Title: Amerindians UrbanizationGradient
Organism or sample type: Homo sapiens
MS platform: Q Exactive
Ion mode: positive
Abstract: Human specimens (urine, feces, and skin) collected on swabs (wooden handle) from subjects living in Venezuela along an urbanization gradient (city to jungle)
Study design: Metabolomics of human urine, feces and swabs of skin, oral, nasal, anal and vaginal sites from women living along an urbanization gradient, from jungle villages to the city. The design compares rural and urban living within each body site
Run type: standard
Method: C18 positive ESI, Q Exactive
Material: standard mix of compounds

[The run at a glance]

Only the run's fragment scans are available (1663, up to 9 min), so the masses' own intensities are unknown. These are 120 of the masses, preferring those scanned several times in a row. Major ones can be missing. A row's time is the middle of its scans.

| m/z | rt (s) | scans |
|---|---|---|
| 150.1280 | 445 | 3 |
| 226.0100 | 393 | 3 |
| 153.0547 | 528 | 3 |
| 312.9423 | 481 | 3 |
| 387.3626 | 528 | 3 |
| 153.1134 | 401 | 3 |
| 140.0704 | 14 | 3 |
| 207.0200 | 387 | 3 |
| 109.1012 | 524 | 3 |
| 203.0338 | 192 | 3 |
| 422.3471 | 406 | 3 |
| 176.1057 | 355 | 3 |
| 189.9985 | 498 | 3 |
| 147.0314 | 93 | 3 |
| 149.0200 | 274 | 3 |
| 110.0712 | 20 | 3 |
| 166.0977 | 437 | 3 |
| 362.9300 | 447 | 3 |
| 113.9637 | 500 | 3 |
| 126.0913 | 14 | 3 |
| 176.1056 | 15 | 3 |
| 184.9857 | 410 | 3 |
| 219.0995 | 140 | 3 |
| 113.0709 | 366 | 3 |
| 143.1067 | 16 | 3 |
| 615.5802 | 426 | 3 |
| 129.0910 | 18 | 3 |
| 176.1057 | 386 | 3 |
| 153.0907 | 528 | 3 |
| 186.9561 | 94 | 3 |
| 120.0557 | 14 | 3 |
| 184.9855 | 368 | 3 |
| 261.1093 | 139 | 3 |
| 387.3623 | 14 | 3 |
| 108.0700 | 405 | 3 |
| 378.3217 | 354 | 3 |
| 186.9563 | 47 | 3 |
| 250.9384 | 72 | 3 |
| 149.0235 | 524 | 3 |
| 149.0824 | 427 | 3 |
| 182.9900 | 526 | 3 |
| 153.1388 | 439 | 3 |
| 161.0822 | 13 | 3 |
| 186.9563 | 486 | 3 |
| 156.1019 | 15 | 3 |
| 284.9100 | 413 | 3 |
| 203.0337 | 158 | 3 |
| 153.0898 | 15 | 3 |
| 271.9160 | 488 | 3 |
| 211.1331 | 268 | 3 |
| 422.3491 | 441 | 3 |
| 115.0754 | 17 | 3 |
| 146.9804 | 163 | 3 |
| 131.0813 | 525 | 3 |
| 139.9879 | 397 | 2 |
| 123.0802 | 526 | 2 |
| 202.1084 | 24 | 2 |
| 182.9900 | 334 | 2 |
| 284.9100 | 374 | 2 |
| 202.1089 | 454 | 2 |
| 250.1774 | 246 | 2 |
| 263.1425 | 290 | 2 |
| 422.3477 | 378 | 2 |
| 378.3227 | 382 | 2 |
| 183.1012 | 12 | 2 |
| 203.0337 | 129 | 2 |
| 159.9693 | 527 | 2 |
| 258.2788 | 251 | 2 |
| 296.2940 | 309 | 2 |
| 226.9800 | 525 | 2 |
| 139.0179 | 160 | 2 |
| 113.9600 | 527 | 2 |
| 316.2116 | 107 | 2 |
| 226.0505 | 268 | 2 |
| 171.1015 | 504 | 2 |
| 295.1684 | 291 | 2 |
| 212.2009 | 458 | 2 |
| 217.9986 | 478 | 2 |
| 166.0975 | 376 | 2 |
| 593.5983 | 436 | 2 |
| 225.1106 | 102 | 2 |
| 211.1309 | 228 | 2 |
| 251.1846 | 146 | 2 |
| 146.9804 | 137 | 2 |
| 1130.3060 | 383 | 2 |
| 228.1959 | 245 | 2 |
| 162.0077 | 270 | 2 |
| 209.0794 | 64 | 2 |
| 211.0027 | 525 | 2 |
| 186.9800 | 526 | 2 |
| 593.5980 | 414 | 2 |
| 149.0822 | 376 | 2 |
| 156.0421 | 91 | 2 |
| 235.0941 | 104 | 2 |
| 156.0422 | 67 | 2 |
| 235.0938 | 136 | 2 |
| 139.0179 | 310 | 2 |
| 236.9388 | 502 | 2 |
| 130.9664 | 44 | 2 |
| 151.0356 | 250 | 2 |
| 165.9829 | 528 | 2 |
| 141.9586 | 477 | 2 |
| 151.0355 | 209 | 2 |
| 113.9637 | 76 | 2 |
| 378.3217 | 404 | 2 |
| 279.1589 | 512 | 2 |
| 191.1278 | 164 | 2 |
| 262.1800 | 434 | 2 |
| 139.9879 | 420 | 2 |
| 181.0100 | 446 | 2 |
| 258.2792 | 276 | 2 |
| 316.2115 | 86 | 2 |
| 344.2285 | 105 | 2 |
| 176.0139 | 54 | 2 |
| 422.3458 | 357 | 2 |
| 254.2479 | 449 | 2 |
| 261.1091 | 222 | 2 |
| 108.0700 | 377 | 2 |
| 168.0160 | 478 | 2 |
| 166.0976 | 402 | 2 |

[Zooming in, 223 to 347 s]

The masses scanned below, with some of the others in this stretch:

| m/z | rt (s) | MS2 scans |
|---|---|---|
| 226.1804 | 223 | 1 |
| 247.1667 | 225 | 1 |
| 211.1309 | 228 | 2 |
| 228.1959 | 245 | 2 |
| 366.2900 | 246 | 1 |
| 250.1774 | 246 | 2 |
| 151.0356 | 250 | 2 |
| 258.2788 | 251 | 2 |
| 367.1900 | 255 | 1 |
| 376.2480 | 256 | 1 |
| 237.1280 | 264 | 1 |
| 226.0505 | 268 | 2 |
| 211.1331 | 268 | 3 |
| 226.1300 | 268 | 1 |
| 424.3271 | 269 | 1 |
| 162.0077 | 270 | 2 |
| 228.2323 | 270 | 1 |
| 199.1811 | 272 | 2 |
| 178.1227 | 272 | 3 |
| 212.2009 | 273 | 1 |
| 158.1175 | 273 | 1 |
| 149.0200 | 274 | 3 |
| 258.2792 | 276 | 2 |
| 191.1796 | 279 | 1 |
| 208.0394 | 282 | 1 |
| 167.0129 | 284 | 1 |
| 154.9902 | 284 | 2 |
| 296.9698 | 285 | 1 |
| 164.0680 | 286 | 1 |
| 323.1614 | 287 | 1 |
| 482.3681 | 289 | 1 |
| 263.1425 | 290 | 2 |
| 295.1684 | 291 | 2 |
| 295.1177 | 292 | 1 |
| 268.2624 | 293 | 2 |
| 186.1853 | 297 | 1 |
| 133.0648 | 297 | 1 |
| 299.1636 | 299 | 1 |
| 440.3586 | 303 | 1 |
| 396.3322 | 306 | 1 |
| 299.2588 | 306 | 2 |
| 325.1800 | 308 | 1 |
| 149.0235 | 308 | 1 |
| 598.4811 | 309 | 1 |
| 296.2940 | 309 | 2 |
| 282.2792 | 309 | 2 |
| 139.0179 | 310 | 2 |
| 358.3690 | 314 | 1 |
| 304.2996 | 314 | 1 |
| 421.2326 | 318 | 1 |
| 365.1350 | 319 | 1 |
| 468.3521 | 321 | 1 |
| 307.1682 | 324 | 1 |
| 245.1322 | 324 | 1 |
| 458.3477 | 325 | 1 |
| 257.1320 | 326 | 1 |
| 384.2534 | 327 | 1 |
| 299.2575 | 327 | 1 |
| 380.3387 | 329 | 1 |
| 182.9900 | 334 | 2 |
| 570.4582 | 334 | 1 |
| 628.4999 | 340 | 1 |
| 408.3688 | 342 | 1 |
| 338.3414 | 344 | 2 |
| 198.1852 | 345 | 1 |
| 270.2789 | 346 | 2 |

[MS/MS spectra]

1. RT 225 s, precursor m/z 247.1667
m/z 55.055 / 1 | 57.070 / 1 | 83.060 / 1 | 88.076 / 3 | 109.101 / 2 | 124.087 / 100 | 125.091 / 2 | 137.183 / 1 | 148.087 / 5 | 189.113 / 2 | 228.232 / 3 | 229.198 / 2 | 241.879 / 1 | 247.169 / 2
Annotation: Composition C12H19N6+; not identified further.
Assigned peaks:
124.087: C6H10N3+
148.087: C8H10N3+ (C4H9N3 lost)
247.169: precursor

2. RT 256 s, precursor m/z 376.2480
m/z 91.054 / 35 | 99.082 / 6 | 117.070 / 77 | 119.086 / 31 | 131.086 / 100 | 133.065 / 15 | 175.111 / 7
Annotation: Tentative composition C22H34NO4+. This ion alone may not settle the call.
Assigned peaks:
91.054: C7H7+
117.070: C9H9+
119.086: C9H11+
131.086: C10H11+
133.065: C9H9O+
175.111: C12H15O+

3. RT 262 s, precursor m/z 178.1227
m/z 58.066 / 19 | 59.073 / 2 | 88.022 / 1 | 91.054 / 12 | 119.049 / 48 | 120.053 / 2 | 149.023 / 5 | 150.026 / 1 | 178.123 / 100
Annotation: Composition C11H16NO+; not identified further. Likely class: Benzene and substituted derivatives.
Ranked candidates for C11H16NO [M]+:
(3-formylphenyl)methyl-trimethylazanium, C[N+](C)(C)Cc1cccc(C=O)c1 (0.31)
(2-formylphenyl)methyl-trimethylazanium, C[N+](C)(C)Cc1ccccc1C=O (0.27)
trimethyl(phenacyl)azanium, C[N+](C)(C)CC(=O)c1ccccc1 (0.16)
(4-formylphenyl)methyl-trimethylazanium, C[N+](C)(C)Cc1ccc(C=O)cc1 (0.04)
not listed (0.22)
Assigned peaks:
58.066: C3H8N+
91.054: C7H7+ (C4H9NO lost)
119.049: C8H7O+ (C3H9N lost)
178.123: precursor

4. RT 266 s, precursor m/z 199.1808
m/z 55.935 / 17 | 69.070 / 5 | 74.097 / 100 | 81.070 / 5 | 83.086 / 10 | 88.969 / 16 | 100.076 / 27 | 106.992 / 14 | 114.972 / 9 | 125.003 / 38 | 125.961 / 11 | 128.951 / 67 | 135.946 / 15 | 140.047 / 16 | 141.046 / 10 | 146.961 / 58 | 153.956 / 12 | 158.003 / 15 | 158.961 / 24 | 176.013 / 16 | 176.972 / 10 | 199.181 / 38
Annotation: Tentative composition C11H23N2O+. This spectrum alone may not be enough to confirm it. Much of the strong signal is not assigned to this ion.

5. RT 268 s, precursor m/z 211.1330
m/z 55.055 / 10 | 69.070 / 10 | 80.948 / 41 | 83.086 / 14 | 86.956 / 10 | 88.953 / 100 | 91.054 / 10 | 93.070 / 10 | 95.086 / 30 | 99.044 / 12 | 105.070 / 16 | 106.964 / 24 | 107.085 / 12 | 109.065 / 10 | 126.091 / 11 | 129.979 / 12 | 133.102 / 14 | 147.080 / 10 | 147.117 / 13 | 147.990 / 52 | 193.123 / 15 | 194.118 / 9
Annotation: C12H19O3+; most likely C12H18O3 as [M+H]+. No structure assigned.

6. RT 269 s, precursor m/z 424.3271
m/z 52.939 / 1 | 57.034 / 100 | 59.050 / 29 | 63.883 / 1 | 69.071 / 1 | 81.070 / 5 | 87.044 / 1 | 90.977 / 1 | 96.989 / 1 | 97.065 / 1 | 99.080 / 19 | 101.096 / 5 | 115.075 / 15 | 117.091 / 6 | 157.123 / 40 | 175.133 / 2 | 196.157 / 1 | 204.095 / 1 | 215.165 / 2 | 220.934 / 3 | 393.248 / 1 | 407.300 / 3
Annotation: [M+NH4]+ of C21H42O7; best candidate, uncertain: C=CCOCC(C)OCC(C)OCC(C)OCC(C)OCC(C)OCC(C)O. Likely class: Organooxygen compounds.
Ranked candidates for C21H42O7 [M+NH4]+:
C=CCOCC(C)OCC(C)OCC(C)OCC(C)OCC(C)OCC(C)O (0.61)
C=CCOC(C)COC(C)COC(C)COC(C)COC(C)COC(C)CO (in silico) (0.03)
not listed (0.36)
Assigned peaks:
57.034: C3H5O+
59.050: C3H7O+
81.070: C6H9+
99.080: C6H11O+
101.096: C6H13O+
115.075: C6H11O2+
117.091: C6H13O2+
157.123: C9H17O2+

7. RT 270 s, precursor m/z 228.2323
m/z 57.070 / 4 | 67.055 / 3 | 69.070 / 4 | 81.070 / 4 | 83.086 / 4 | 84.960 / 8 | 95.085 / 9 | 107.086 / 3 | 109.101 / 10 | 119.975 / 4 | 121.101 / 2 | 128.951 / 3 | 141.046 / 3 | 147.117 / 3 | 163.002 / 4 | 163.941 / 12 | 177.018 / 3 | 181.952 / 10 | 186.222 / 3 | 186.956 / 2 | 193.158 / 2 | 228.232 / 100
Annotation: Composition C14H30NO+; not identified further. This scan alone may not settle the call.

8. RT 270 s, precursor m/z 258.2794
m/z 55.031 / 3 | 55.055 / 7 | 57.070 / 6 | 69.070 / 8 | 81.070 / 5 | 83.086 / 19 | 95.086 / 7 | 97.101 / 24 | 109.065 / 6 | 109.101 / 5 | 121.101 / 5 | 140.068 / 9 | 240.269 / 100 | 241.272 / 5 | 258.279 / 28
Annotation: C16H36NO+; most likely C16H35NO as [M+H]+. No structure assigned.
Ranked candidates for C16H35NO [M+H]+:
1-aminohexadecan-2-ol, CCCCCCCCCCCCCCC(O)CN (0.22)
CCCCCCCCCCCCC(O)CCCN (in silico) (0.03)
not listed (0.75)
Assigned peaks:
55.055: C4H7+
57.070: C4H9+
69.070: C5H9+
81.070: C6H9+
83.086: C6H11+
95.086: C7H11+
97.101: C7H13+
109.101: C8H13+
240.269: C16H34N+ (H2O lost)
258.279: precursor

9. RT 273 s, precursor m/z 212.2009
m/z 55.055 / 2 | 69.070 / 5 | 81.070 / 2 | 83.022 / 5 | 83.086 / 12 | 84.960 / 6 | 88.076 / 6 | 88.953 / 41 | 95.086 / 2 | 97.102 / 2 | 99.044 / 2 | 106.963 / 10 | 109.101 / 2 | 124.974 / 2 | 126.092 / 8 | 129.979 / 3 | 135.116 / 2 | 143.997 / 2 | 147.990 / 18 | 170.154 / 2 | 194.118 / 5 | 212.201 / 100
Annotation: C13H26NO+; most likely C13H25NO as [M+H]+. No structure assigned.

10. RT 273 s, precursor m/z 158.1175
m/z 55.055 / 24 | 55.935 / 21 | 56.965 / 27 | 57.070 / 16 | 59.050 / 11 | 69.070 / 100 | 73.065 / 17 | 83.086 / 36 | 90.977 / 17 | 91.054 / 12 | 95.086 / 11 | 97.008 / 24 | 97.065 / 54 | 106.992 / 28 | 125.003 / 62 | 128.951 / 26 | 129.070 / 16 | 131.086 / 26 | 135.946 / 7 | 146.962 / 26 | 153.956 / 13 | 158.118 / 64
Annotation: Tentative composition C8H16NO2+. This spectrum alone may not be enough to confirm it.

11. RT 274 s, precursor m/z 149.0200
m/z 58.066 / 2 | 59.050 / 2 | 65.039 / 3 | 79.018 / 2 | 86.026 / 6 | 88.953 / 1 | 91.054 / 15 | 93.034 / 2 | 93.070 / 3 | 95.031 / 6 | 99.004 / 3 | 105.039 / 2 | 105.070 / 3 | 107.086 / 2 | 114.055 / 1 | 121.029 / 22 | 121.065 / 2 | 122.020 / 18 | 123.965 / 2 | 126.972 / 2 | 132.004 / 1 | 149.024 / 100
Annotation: Low-mass fragments fit 93.034 C6H5O+, 79.018 C5H3O+, 65.039 C5H5+.

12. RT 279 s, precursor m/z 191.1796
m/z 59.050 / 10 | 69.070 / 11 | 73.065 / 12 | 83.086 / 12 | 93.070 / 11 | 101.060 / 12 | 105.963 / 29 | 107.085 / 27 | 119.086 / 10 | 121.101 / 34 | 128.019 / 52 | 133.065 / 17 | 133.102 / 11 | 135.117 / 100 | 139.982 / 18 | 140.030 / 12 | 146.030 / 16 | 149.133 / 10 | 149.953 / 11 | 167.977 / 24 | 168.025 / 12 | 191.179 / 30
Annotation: Tentative composition C14H23+.
Assigned peaks:
69.070: C5H9+
83.086: C6H11+
93.070: C7H9+ (C7H14 lost)
107.085: C8H11+ (C6H12 lost)
119.086: C9H11+ (C5H12 lost)
121.101: C9H13+ (C5H10 lost)
133.102: C10H13+ (C4H10 lost)
135.117: C10H15+ (C4H8 lost)
149.133: C11H17+ (C3H6 lost)
191.179: precursor

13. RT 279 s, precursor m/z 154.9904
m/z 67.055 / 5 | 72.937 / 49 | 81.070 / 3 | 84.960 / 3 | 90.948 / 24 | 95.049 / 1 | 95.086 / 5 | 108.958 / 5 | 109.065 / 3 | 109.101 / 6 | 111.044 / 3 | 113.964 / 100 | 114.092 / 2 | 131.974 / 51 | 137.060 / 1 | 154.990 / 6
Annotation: Likely inorganic or metal-containing ion.

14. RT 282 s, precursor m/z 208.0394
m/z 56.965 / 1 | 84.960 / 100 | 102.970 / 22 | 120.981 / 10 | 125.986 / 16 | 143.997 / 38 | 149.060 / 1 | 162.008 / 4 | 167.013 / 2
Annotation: Probably not a sample metabolite as such: calcium adduct ion, CaC7H10N3O2+.

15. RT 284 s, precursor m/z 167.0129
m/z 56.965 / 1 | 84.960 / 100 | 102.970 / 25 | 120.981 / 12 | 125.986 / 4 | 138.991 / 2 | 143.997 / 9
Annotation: Likely inorganic or metal-containing ion.

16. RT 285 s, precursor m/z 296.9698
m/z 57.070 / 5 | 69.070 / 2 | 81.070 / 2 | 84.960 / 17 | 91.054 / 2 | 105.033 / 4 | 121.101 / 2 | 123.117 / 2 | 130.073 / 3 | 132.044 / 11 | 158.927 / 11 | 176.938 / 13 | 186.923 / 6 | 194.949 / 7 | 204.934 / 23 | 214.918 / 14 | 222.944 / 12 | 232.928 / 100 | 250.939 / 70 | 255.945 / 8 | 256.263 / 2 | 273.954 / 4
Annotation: Likely inorganic or metal-containing ion.

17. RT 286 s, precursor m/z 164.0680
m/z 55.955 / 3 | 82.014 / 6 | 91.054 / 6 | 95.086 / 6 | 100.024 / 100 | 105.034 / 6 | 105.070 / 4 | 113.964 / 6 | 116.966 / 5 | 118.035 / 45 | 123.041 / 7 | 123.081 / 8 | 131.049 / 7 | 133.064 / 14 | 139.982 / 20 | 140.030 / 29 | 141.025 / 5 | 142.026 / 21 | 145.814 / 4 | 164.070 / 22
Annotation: Low-mass fragments fit 95.086 C7H11+.

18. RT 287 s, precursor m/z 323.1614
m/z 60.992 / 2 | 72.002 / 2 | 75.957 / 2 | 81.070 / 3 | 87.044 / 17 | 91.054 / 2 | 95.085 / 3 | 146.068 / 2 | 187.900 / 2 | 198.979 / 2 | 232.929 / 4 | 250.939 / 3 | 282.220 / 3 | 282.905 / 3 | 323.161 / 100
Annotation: [M+H]+ of C14H27O6P; a weak lead is 10-Methacryloyloxydecyl dihydrogen phosphate, C=C(C)C(=O)OCCCCCCCCCCOP(=O)(O)O or something close to it.
Assigned peaks:
60.992: CHO3+
81.070: C6H9+
87.044: C4H7O2+
91.054: C7H7+
95.085: C7H11+
323.161: precursor

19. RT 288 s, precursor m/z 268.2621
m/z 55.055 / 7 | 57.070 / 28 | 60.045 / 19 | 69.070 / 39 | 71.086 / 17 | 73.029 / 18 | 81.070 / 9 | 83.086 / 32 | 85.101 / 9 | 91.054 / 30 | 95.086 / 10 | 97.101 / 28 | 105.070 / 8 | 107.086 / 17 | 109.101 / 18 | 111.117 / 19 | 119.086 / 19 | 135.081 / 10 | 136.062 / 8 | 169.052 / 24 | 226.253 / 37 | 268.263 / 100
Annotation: Tentative composition C17H34NO+.
Assigned peaks:
55.055: C4H7+
57.070: C4H9+
60.045: C2H6NO+
69.070: C5H9+
71.086: C5H11+
81.070: C6H9+
83.086: C6H11+
85.101: C6H13+
91.054: C7H7+
95.086: C7H11+
97.101: C7H13+
105.070: C8H9+
107.086: C8H11+
109.101: C8H13+
111.117: C8H15+
119.086: C9H11+
226.253: C15H32N+ (C2H2O lost)
268.263: precursor

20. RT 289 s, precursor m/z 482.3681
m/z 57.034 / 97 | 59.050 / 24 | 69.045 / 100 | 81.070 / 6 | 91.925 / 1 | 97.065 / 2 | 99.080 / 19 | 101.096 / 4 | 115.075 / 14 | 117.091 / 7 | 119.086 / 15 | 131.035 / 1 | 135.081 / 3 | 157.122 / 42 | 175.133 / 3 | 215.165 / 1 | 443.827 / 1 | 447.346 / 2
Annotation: Tentative composition C24H52NO8+.
Ranked candidates for C24H48O8 [M+NH4]+:
C=CCOCC(C)OCC(C)OCC(C)OCC(C)OCC(C)OCC(C)OCC(C)O (in silico) (0.15)
not listed (0.85)
Assigned peaks:
57.034: C3H5O+
59.050: C3H7O+
81.070: C6H9+
99.080: C6H11O+
101.096: C6H13O+
115.075: C6H11O2+
117.091: C6H13O2+
119.086: C9H11+
157.122: C9H17O2+

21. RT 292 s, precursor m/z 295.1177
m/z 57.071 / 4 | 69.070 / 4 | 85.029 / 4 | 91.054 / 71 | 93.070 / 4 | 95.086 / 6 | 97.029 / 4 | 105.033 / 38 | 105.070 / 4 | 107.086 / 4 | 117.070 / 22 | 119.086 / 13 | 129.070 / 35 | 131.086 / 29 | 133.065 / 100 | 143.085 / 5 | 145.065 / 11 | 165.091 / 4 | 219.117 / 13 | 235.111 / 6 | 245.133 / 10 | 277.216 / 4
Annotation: Composition C15H19O6+; not identified further.
Assigned peaks:
91.054: C7H7+
95.086: C7H11+
97.029: C5H5O2+
105.033: C7H5O+
105.070: C8H9+
117.070: C9H9+
119.086: C9H11+
129.070: C10H9+
131.086: C10H11+
133.065: C9H9O+
143.085: C11H11+
145.065: C10H9O+
165.091: C10H13O2+

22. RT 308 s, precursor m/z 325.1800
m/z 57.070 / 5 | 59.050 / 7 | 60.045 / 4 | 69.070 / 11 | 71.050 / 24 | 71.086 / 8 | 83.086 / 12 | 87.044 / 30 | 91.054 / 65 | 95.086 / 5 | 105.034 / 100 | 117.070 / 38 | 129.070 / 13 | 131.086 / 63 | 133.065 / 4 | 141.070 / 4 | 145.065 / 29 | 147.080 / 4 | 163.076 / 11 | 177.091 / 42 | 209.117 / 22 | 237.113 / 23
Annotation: Composition C21H25O3+; not identified further.
Assigned peaks:
57.070: C4H9+
59.050: C3H7O+
69.070: C5H9+
71.050: C4H7O+
71.086: C5H11+
83.086: C6H11+
87.044: C4H7O2+
91.054: C7H7+
95.086: C7H11+
105.034: C7H5O+
117.070: C9H9+
129.070: C10H9+
131.086: C10H11+
133.065: C9H9O+
141.070: C11H9+
145.065: C10H9O+
147.080: C10H11O+
163.076: C10H11O2+
177.091: C11H13O2+
209.117: C12H17O3+

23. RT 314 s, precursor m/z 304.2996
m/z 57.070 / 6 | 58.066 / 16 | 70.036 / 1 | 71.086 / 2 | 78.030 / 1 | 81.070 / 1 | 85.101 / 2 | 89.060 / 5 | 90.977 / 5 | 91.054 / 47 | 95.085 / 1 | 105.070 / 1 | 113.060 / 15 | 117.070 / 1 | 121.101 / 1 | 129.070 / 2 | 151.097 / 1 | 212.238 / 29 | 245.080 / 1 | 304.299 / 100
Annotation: Composition C21H38N+; not identified further.
Assigned peaks:
57.070: C4H9+
58.066: C3H8N+
71.086: C5H11+
85.101: C6H13+
91.054: C7H7+
212.238: C14H30N+ (C7H8 lost)
304.299: precursor

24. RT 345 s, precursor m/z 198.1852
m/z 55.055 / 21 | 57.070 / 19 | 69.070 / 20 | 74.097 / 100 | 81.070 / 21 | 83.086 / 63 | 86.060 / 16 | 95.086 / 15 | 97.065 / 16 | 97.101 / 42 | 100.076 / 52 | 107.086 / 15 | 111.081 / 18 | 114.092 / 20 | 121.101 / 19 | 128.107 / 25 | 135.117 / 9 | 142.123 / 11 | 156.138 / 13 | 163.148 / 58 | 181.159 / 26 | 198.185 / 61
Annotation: Composition C12H24NO+; not identified further.
Assigned peaks:
55.055: C4H7+
57.070: C4H9+
69.070: C5H9+
74.097: C4H12N+
81.070: C6H9+
83.086: C6H11+
86.060: C4H8NO+
95.086: C7H11+
97.065: C6H9O+
97.101: C7H13+
100.076: C5H10NO+ (C7H14 lost)
107.086: C8H11+
111.081: C7H11O+ (C5H13N lost)
114.092: C6H12NO+ (C6H12 lost)
121.101: C9H13+
128.107: C7H14NO+ (C5H10 lost)
135.117: C10H15+
142.123: C8H16NO+ (C4H8 lost)
156.138: C9H18NO+ (C3H6 lost)
163.148: C12H19+ (H2O + NH3 lost)
181.159: C12H21O+ (NH3 lost)
198.185: precursor

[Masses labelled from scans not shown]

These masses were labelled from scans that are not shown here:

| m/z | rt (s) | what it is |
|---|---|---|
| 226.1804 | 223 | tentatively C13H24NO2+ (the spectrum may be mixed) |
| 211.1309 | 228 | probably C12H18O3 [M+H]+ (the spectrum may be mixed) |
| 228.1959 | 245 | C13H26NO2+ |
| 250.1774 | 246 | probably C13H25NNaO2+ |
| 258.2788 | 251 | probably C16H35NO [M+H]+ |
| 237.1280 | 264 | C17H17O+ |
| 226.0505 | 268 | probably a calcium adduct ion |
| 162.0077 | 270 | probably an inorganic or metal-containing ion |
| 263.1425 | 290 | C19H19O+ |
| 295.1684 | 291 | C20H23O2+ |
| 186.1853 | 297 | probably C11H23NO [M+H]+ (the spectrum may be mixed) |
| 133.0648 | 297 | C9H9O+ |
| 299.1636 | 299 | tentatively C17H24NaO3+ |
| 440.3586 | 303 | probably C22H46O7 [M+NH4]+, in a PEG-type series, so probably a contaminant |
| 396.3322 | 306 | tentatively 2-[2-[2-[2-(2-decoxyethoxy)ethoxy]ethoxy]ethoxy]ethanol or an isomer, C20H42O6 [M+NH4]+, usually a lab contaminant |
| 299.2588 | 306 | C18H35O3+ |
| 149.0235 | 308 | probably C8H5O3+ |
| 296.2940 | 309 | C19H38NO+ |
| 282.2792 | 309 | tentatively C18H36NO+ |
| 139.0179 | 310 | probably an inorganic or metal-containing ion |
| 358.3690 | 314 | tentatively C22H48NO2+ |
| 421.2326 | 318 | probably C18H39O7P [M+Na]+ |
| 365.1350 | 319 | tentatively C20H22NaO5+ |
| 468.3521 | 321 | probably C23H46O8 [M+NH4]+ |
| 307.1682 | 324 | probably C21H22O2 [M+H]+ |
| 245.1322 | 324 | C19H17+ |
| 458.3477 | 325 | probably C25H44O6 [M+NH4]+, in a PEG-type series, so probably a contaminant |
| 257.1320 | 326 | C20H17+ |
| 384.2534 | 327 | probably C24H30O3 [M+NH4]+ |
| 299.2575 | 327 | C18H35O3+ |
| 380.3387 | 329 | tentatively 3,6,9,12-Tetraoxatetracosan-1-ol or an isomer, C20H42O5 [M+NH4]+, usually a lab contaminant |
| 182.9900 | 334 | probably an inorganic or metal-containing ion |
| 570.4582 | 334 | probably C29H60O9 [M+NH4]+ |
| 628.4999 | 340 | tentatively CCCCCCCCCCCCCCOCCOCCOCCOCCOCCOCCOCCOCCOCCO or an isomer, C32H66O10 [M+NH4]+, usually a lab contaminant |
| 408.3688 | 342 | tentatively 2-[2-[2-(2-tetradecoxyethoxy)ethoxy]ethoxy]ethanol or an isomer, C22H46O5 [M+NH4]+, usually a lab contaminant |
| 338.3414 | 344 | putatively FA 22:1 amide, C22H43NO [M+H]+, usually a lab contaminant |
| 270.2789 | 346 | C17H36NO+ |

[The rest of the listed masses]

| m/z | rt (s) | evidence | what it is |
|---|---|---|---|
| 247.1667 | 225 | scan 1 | C12H19N6+ |
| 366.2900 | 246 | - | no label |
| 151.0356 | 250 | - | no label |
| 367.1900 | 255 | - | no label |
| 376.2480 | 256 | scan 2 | tentatively C22H34NO4+ |
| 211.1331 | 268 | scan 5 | probably C12H18O3 [M+H]+ |
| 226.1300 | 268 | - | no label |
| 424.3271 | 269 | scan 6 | tentatively C=CCOCC(C)OCC(C)OCC(C)OCC(C)OCC(C)OCC(C)O, C21H42O7 [M+NH4]+, usually a lab contaminant |
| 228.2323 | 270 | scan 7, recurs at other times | probably C14H30NO+ (perhaps background, or a peak's tail) |
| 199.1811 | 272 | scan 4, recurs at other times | tentatively C11H23N2O+ (the spectrum may be mixed) (perhaps background, or a peak's tail) |
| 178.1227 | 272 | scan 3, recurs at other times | C11H16NO+ (perhaps background, or a peak's tail) |
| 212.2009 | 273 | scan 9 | probably C13H25NO [M+H]+ |
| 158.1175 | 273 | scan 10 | tentatively C8H16NO2+ |
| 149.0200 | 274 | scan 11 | no label |
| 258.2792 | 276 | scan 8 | probably C16H35NO [M+H]+ |
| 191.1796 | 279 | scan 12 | tentatively C14H23+ |
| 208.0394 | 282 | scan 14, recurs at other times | probably a calcium adduct ion (perhaps background, or a peak's tail) |
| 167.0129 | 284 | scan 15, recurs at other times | probably an inorganic or metal-containing ion (perhaps background, or a peak's tail) |
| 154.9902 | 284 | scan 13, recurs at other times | probably an inorganic or metal-containing ion (perhaps background, or a peak's tail) |
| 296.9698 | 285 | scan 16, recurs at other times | probably an inorganic or metal-containing ion (perhaps background, or a peak's tail) |
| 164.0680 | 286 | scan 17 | no label |
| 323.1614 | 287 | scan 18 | tentatively 10-Methacryloyloxydecyl dihydrogen phosphate or an isomer, C14H27O6P [M+H]+ |
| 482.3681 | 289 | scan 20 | tentatively C24H52NO8+ |
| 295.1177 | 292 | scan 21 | C15H19O6+ |
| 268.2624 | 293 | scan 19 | tentatively C17H34NO+ |
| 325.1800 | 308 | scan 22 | C21H25O3+ |
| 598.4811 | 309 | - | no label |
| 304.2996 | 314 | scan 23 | C21H38N+ |
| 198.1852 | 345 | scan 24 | C12H24NO+ |